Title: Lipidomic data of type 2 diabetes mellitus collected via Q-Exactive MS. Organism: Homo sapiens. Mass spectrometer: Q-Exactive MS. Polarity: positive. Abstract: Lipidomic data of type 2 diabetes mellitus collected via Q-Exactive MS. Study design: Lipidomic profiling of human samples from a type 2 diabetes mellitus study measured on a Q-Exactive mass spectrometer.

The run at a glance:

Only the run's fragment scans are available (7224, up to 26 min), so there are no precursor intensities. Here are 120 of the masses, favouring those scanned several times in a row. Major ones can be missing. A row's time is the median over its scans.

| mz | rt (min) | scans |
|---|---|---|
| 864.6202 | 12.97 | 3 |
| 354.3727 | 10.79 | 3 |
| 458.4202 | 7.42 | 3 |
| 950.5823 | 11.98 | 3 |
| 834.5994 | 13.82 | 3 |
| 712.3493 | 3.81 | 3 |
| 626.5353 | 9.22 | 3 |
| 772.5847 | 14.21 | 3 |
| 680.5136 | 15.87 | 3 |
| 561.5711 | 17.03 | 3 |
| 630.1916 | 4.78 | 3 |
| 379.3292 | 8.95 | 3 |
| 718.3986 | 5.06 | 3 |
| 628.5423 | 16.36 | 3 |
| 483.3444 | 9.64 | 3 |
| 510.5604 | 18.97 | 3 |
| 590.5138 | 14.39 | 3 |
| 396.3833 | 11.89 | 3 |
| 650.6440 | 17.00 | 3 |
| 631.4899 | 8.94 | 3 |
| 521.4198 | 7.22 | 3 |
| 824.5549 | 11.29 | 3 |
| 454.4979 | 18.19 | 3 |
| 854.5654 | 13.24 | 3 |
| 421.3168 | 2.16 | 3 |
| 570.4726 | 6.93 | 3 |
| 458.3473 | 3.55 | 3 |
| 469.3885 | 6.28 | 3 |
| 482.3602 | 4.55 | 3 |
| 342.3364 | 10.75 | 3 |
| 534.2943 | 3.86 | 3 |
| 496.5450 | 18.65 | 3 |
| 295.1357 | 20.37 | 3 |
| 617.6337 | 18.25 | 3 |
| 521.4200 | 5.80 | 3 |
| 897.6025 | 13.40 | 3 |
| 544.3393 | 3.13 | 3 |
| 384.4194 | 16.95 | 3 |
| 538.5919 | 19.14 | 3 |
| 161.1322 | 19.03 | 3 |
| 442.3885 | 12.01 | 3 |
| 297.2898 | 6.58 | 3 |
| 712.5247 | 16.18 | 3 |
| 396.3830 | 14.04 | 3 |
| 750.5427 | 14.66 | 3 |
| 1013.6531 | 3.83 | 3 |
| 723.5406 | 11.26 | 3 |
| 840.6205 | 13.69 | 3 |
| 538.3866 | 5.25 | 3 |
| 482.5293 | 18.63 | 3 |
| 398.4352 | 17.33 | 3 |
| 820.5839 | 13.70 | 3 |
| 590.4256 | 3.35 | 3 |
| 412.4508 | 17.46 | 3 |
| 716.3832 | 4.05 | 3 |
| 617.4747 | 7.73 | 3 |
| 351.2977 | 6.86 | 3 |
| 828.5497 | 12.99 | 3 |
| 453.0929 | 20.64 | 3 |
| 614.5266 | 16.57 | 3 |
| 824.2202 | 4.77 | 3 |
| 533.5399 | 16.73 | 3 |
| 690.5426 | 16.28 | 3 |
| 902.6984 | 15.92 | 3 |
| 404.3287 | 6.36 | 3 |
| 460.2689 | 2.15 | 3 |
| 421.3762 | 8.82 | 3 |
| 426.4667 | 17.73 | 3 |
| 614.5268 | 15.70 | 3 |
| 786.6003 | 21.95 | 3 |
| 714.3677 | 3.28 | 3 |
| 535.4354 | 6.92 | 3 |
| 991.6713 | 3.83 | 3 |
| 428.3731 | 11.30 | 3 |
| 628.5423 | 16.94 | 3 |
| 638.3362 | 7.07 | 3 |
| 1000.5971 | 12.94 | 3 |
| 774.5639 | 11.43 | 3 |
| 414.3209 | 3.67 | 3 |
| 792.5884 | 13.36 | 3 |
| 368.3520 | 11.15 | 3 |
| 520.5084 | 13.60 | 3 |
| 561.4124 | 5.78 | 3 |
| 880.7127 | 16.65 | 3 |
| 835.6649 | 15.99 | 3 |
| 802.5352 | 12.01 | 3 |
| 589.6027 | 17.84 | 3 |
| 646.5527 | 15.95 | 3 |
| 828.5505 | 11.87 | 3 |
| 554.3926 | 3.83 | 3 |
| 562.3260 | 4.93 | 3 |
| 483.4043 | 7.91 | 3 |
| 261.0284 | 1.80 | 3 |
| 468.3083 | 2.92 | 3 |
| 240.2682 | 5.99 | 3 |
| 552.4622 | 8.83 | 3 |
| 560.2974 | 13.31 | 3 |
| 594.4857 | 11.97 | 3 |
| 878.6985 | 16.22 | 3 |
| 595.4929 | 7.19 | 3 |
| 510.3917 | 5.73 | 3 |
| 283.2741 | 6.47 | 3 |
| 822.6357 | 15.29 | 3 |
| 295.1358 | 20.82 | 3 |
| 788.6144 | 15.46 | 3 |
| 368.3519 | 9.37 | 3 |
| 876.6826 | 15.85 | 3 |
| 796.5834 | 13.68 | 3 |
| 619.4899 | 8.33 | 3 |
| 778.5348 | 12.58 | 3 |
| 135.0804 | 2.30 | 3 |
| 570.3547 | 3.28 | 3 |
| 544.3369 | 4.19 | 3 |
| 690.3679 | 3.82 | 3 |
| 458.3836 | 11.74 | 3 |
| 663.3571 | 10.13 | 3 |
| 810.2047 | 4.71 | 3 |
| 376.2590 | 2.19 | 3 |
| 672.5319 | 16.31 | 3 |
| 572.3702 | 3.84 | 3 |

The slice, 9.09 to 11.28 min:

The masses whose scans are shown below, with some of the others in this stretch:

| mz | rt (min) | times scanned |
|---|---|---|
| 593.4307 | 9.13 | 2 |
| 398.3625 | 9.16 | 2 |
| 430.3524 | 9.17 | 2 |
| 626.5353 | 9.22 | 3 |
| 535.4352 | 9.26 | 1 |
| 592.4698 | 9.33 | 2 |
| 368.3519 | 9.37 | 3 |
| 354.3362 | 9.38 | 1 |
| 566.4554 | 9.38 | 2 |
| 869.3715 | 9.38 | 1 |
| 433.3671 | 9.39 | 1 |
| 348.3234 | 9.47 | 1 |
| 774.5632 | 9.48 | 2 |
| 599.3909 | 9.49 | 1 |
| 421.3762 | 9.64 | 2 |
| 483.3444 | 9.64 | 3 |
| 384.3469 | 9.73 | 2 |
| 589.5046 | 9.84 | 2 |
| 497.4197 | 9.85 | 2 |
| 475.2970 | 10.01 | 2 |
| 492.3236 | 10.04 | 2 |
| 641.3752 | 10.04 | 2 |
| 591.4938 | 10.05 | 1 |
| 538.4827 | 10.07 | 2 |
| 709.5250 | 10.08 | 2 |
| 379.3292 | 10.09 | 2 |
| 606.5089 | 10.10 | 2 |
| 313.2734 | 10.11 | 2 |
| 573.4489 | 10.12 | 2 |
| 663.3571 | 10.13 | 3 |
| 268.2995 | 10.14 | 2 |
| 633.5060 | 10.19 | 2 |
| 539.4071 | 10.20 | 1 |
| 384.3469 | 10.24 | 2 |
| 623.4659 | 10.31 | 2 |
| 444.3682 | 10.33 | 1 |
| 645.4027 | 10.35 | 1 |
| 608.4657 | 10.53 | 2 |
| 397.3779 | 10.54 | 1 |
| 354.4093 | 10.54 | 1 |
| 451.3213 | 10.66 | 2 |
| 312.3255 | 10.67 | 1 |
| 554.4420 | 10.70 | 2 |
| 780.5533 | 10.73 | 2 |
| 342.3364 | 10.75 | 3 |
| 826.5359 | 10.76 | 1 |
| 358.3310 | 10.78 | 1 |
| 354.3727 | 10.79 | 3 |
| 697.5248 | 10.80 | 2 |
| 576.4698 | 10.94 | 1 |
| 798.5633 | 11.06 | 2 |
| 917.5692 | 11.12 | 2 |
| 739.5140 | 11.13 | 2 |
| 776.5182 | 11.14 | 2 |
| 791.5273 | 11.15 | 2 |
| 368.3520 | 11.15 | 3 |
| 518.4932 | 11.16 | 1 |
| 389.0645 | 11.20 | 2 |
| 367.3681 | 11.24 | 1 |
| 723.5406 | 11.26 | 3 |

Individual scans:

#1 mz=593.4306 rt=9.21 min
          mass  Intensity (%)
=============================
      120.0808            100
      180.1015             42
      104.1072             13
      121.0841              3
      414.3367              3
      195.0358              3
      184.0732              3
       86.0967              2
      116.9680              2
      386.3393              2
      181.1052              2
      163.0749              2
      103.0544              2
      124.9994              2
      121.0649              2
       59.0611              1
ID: Likely formula C37H56N2O4 ([M+H]+, ion C37H57N2O4+). Estimated probability 0.97. Likely class: Carboxylic acids and derivatives.
Ranked candidates for C37H56N2O4 [M+H]+: CCCCCCCCCCCCCCCCCC(=O)NC(Cc1ccccc1)C(=O)NC(Cc1ccccc1)C(=O)OC (in silico), p=0.15; none of these, p=0.85
Peaks: 104.1072 C5H14NO+; 120.0808 C8H10N+; 180.1015 C10H14NO2+

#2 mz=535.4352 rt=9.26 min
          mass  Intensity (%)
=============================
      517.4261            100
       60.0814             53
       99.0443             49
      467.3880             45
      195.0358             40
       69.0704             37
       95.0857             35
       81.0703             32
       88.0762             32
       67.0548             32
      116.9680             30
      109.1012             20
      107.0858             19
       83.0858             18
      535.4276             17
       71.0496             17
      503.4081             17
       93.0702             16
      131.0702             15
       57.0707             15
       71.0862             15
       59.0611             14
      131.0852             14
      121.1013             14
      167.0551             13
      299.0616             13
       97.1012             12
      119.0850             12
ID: Losses from the precursor: H2O to 517.4261. Fragments with one fitting formula: 131.0702 C6H11O3+, 121.1013 C9H13+, 109.1012 C8H13+, 107.0858 C8H11+, 99.0443 C5H7O2+, 97.1012 C7H13+, 95.0857 C7H11+, 93.0702 C7H9+, 88.0762 C4H10NO+, 83.0858 C6H11+, 81.0703 C6H9+, 71.0862 C5H11+, 71.0496 C4H7O+, 69.0704 C5H9+, 67.0548 C5H7+, 60.0814 C3H10N+. No confident formula. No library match.

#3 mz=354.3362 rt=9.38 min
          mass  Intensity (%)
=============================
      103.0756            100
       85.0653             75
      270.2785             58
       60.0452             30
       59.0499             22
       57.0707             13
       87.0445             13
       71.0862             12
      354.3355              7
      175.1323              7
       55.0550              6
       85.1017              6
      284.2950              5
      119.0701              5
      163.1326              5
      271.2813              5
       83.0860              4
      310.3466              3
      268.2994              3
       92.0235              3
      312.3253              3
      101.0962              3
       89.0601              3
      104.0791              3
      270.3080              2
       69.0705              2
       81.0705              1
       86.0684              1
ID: The ion is C22H44NO2+. Estimated probability 0.97.
Peaks: 55.0550 C4H7+; 57.0707 C4H9+; 59.0499 C3H7O+; 60.0452 C2H6NO+; 71.0862 C5H11+; 85.0653 C5H9O+; 85.1017 C6H13+; 87.0445 C4H7O2+; 103.0756 C5H11O2+; 284.2950 C18H38NO+ (C4H6O lost); 354.3355 C22H44NO2+ precursor

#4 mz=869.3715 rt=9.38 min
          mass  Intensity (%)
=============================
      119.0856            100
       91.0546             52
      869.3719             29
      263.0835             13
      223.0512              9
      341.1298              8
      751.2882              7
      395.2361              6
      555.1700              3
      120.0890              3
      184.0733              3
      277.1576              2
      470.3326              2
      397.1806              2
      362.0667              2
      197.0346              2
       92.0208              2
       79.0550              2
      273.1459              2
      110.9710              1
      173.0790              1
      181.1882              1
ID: Best ion formula, uncertain: C53H59O7P2+. Estimated probability 0.53.
Peaks: 91.0546 C7H7+; 119.0856 C9H11+; 263.0835 C14H16O3P+; 395.2361 C22H36O4P+; 869.3719 C53H59O7P2+ precursor

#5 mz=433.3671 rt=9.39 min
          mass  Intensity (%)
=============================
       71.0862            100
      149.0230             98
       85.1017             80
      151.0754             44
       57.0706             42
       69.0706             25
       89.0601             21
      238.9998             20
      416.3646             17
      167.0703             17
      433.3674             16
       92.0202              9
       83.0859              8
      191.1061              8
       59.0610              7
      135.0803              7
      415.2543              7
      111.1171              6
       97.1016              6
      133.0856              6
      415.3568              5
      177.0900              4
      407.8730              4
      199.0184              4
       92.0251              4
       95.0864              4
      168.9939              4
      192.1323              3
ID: The ion is C28H49O3+. Estimated probability 0.99. Likely class: Prenol lipids.
Ranked candidates for C28H48O3 [M+H]+: beta-Tocopheryl quinone, CC1=CC(=O)C(C)=C(CCC(C)(O)CCCC(C)CCCC(C)CCCC(C)C)C1=O, p=0.11; CC1=C(C)C2(O)OC(C)(CCCC(C)CCCC(C)CCCC(C)C)CCC2=CC1=O, p=0.11; gamma-tocopherylquinone, CC1=C(C)C(=O)C(CCC(C)(O)CCCC(C)CCCC(C)CCCC(C)C)=CC1=O, p=0.06; none of these, p=0.72
Peaks: 57.0706 C4H9+; 69.0706 C5H9+; 71.0862 C5H11+; 83.0859 C6H11+; 85.1017 C6H13+; 97.1016 C7H13+; 111.1171 C8H15+; 135.0803 C9H11O+; 151.0754 C9H11O2+; 167.0703 C9H11O3+; 191.1061 C12H15O2+; 415.3568 C28H47O2+ (H2O lost); 416.3646 C28H48O2+•; 433.3674 C28H49O3+ precursor

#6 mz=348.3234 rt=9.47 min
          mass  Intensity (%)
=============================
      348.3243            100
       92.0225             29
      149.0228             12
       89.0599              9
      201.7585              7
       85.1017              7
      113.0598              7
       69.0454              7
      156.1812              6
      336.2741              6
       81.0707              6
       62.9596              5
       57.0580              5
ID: The ion is C21H43NNaO+. Another ion of the same compound would help confirm this.

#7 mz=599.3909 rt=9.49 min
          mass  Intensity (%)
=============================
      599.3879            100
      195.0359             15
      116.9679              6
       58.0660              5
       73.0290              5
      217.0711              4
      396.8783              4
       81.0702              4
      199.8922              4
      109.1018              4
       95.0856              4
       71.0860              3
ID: Fragments with one fitting formula: 109.1018 C8H13+, 95.0856 C7H11+, 81.0702 C6H9+, 73.0290 C3H5O2+, 71.0860 C5H11+. No confident formula. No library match.

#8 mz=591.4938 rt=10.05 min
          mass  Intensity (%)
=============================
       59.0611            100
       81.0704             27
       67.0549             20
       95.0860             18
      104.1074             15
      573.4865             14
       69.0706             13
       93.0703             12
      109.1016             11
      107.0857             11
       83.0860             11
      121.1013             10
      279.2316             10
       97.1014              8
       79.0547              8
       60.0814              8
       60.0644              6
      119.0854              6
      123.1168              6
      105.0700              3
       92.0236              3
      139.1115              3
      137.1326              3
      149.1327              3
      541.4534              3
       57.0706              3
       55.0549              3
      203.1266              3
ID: Losses from the precursor: H2O to 573.4865. Fragments with one fitting formula: 123.1168 C9H15+, 121.1013 C9H13+, 119.0854 C9H11+, 109.1016 C8H13+, 107.0857 C8H11+, 104.1074 C5H14NO+, 97.1014 C7H13+, 95.0860 C7H11+, 93.0703 C7H9+, 83.0860 C6H11+, 81.0704 C6H9+, 79.0547 C6H7+, 67.0549 C5H7+, 60.0814 C3H10N+. Commonly read as 104.1074 (choline), though other structures fit. No confident formula. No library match.

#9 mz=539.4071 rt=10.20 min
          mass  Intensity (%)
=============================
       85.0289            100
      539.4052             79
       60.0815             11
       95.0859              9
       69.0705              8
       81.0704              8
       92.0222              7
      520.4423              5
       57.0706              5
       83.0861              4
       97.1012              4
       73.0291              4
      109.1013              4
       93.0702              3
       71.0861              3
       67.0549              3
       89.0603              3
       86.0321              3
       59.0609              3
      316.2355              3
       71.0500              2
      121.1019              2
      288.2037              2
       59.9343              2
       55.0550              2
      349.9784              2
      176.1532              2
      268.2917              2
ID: Fragments with one fitting formula: 95.0859 C7H11+, 85.0289 C4H5O2+, 81.0704 C6H9+, 69.0705 C5H9+. Commonly read as 85.0289 (the acylcarnitine marker), though other structures fit. No confident formula. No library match.

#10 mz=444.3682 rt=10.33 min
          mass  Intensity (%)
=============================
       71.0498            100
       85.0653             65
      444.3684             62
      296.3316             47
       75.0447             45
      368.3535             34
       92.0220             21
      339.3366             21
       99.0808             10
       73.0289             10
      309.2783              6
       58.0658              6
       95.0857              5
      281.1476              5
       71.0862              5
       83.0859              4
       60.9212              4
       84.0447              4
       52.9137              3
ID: Precursor ion composition C25H50NO5+; no structure assigned.
Peaks: 71.0498 C4H7O+; 71.0862 C5H11+; 73.0289 C3H5O2+; 75.0447 C3H7O2+; 83.0859 C6H11+; 85.0653 C5H9O+; 95.0857 C7H11+; 99.0808 C6H11O+; 296.3316 C20H42N+; 368.3535 C23H46NO2+ (C2H4O3 lost); 444.3684 C25H50NO5+ precursor

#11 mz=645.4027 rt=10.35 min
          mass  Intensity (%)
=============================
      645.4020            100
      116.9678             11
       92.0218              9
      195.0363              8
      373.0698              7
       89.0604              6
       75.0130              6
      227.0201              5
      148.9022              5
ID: Best ion formula, uncertain: C38H58KN2O4+. Another ion of the same compound would help confirm this.

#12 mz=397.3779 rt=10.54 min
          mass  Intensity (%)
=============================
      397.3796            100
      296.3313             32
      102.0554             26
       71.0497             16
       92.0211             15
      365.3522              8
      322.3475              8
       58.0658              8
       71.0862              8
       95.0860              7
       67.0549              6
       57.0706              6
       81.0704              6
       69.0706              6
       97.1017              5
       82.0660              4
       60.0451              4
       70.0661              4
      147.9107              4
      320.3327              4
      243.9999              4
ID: Losses from the precursor: CH4O to 365.3522, C2H5NO2 to 322.3475. Fragments with one fitting formula: 102.0554 C4H8NO2+, 97.1017 C7H13+, 95.0860 C7H11+, 81.0704 C6H9+, 71.0862 C5H11+, 71.0497 C4H7O+, 67.0549 C5H7+. Tentative formulas, best first: C24H49N2O2+ 0.44. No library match.

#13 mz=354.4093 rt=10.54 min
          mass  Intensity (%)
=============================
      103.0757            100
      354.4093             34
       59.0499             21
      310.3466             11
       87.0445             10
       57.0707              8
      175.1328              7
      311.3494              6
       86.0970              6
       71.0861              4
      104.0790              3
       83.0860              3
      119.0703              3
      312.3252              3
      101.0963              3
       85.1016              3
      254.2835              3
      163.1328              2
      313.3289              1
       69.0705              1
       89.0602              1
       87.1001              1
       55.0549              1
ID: Fragments with one fitting formula: 103.0757 C5H11O2+, 87.0445 C4H7O2+, 86.0970 C5H12N+. No confident formula. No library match.

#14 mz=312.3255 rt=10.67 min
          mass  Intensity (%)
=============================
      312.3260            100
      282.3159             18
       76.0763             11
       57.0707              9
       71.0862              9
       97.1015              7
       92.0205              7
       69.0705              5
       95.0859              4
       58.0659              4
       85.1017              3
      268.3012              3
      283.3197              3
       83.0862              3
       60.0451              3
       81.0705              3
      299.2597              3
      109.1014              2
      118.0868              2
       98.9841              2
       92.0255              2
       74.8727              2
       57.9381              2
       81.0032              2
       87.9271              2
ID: The ion is C20H42NO+. Estimated probability 0.98.
Peaks: 57.0707 C4H9+; 58.0659 C3H8N+; 60.0451 C2H6NO+; 69.0705 C5H9+; 71.0862 C5H11+; 76.0763 C3H10NO+; 81.0705 C6H9+; 83.0862 C6H11+; 85.1017 C6H13+; 95.0859 C7H11+; 97.1015 C7H13+; 109.1014 C8H13+; 268.3012 C18H38N+ (C2H4O lost); 282.3159 C19H40N+ (CH2O lost); 312.3260 C20H42NO+ precursor

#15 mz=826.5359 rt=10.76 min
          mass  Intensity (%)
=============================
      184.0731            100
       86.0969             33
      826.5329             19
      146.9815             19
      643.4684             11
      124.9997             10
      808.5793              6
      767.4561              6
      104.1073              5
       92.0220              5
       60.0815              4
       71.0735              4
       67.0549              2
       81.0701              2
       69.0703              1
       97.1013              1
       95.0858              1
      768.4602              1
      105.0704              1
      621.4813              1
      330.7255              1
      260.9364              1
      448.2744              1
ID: The ion is C46H78NNaO8P+. Estimated probability 0.97. Likely class: Glycerophospholipids. Another ion of the same compound would help confirm this.
Peaks: 86.0969 C5H12N+; 104.1073 C5H14NO+; 146.9815 C2H5NaO4P+; 643.4684 C34H69NaO7P+; 826.5329 C46H78NNaO8P+ precursor

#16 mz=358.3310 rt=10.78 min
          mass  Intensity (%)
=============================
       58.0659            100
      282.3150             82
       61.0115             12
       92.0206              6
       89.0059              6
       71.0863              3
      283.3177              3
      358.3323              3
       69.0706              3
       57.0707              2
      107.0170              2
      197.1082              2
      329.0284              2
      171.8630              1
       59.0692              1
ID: The ion is C21H44NO3+. Estimated probability 0.95.
Peaks: 58.0659 C3H8N+; 358.3323 C21H44NO3+ precursor

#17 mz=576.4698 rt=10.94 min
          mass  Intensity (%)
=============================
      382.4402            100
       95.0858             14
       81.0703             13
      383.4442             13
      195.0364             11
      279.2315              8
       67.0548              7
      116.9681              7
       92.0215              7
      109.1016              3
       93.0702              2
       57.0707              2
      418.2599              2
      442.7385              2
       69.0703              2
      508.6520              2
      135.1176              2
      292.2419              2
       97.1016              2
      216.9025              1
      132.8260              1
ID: Fragments with one fitting formula: 95.0858 C7H11+, 81.0703 C6H9+, 67.0548 C5H7+. No confident formula. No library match.

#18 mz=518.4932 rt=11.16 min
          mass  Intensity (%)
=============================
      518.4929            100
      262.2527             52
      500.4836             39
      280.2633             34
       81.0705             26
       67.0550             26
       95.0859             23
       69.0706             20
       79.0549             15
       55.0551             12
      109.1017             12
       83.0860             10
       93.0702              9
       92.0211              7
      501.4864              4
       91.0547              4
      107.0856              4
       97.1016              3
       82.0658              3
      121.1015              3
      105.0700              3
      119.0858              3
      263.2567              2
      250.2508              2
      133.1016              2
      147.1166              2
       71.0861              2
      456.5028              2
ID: Likely formula C34H65NO3 ([M+H-H2O]+, ion C34H64NO2+). Estimated probability 0.90.
Peaks: 55.0551 C4H7+; 67.0550 C5H7+; 69.0706 C5H9+; 79.0549 C6H7+; 81.0705 C6H9+; 82.0658 C5H8N+; 83.0860 C6H11+; 91.0547 C7H7+; 93.0702 C7H9+; 95.0859 C7H11+; 97.1016 C7H13+; 105.0700 C8H9+; 107.0856 C8H11+; 109.1017 C8H13+; 119.0858 C9H11+; 121.1015 C9H13+; 262.2527 C18H32N+; 280.2633 C18H34NO+; 500.4836 C34H62NO+ (H2O lost); 518.4929 C34H64NO2+ precursor

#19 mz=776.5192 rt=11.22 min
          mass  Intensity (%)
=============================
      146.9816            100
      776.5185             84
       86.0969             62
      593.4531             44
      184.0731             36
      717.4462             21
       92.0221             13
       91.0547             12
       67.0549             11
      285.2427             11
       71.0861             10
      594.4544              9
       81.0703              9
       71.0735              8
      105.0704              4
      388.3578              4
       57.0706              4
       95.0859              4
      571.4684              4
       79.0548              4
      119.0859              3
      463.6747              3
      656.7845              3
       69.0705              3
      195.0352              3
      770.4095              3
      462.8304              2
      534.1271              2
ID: Likely formula C42H76NO8P ([M+Na]+, ion C42H76NNaO8P+). Estimated probability 0.98. Likely class: Glycerophospholipids.
Peaks: 67.0549 C5H7+; 71.0861 C5H11+; 81.0703 C6H9+; 86.0969 C5H12N+; 91.0547 C7H7+; 105.0704 C8H9+; 146.9816 C2H5NaO4P+; 285.2427 C17H33O3+; 388.3578 C26H46NO+; 717.4462 C39H67NaO8P+ (C3H9N lost); 776.5185 C42H76NNaO8P+ precursor

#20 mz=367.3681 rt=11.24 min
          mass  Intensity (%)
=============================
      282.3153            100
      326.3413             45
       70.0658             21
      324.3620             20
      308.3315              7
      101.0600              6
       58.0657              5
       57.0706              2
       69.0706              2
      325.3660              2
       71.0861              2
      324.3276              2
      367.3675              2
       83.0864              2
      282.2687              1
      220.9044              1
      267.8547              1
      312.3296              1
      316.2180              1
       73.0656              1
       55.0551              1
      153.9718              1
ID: The ion is C23H47N2O+. Estimated probability 0.99.
Peaks: 58.0657 C3H8N+; 70.0658 C4H8N+; 282.3153 C19H40N+ (C4H7NO lost); 308.3315 C21H42N+ (C2H5NO lost); 367.3675 C23H47N2O+ precursor

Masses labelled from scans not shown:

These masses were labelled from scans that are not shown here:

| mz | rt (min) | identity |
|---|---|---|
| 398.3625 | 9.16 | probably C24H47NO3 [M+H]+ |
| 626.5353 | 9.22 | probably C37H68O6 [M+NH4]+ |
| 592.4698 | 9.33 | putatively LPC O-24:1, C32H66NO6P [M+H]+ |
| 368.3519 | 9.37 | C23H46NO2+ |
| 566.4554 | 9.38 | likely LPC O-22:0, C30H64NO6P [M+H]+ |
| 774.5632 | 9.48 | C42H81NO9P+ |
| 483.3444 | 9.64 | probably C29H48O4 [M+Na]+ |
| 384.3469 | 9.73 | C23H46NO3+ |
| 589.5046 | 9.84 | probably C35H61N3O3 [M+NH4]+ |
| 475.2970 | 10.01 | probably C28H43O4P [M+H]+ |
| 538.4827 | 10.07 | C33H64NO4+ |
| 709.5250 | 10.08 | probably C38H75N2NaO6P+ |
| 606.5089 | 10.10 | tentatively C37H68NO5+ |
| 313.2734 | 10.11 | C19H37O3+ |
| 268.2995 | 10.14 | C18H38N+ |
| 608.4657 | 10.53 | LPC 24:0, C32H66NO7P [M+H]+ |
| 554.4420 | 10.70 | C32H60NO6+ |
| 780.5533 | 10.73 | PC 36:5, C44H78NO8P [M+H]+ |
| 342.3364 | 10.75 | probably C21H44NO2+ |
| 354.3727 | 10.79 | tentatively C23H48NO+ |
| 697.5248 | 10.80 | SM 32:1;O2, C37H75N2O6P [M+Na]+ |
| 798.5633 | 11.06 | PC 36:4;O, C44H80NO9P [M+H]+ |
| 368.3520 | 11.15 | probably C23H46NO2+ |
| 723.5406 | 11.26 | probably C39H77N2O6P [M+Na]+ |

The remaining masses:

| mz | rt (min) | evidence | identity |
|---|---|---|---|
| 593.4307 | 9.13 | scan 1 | probably C37H56N2O4 [M+H]+ |
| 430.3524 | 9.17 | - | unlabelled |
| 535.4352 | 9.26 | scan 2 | unlabelled |
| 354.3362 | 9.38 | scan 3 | C22H44NO2+ |
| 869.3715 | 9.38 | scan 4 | tentatively C53H59O7P2+ |
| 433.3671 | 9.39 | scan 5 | C28H49O3+ |
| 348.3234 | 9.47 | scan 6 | probably C21H43NNaO+ |
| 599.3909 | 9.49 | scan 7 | unlabelled |
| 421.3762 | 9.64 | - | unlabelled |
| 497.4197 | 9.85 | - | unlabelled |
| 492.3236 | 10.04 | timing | probably [M+NH4]+ of the molecule that gives 475.2970 (C28H43O4P) |
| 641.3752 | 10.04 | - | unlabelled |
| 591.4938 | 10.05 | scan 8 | unlabelled |
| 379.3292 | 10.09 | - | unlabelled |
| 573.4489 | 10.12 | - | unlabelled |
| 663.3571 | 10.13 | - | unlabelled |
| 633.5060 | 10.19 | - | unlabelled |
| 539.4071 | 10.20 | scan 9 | unlabelled |
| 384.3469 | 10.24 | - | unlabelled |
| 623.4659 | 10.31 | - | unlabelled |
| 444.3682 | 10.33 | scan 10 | C25H50NO5+ |
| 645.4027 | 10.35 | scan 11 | tentatively C38H58KN2O4+ |
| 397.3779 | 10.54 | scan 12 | unlabelled |
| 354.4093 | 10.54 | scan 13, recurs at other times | unlabelled (perhaps background, or a peak's tail) |
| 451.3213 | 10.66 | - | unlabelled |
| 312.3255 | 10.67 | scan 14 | C20H42NO+ |
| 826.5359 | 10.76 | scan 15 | probably C46H78NNaO8P+ |
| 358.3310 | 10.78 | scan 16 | C21H44NO3+ |
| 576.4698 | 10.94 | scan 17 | unlabelled |
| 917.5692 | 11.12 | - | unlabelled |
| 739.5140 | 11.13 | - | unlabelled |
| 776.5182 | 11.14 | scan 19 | probably C42H76NO8P [M+Na]+ |
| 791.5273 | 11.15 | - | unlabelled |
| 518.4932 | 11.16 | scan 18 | probably C34H65NO3 [M+H-H2O]+ |
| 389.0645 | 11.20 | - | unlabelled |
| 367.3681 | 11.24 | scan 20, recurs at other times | C23H47N2O+ (perhaps background, or a peak's tail) |

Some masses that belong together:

- At 10.01 min, 2 masses probably come from one molecule, C28H43O4P: 475.2970 [M+H]+ and 492.3236 [M+NH4]+.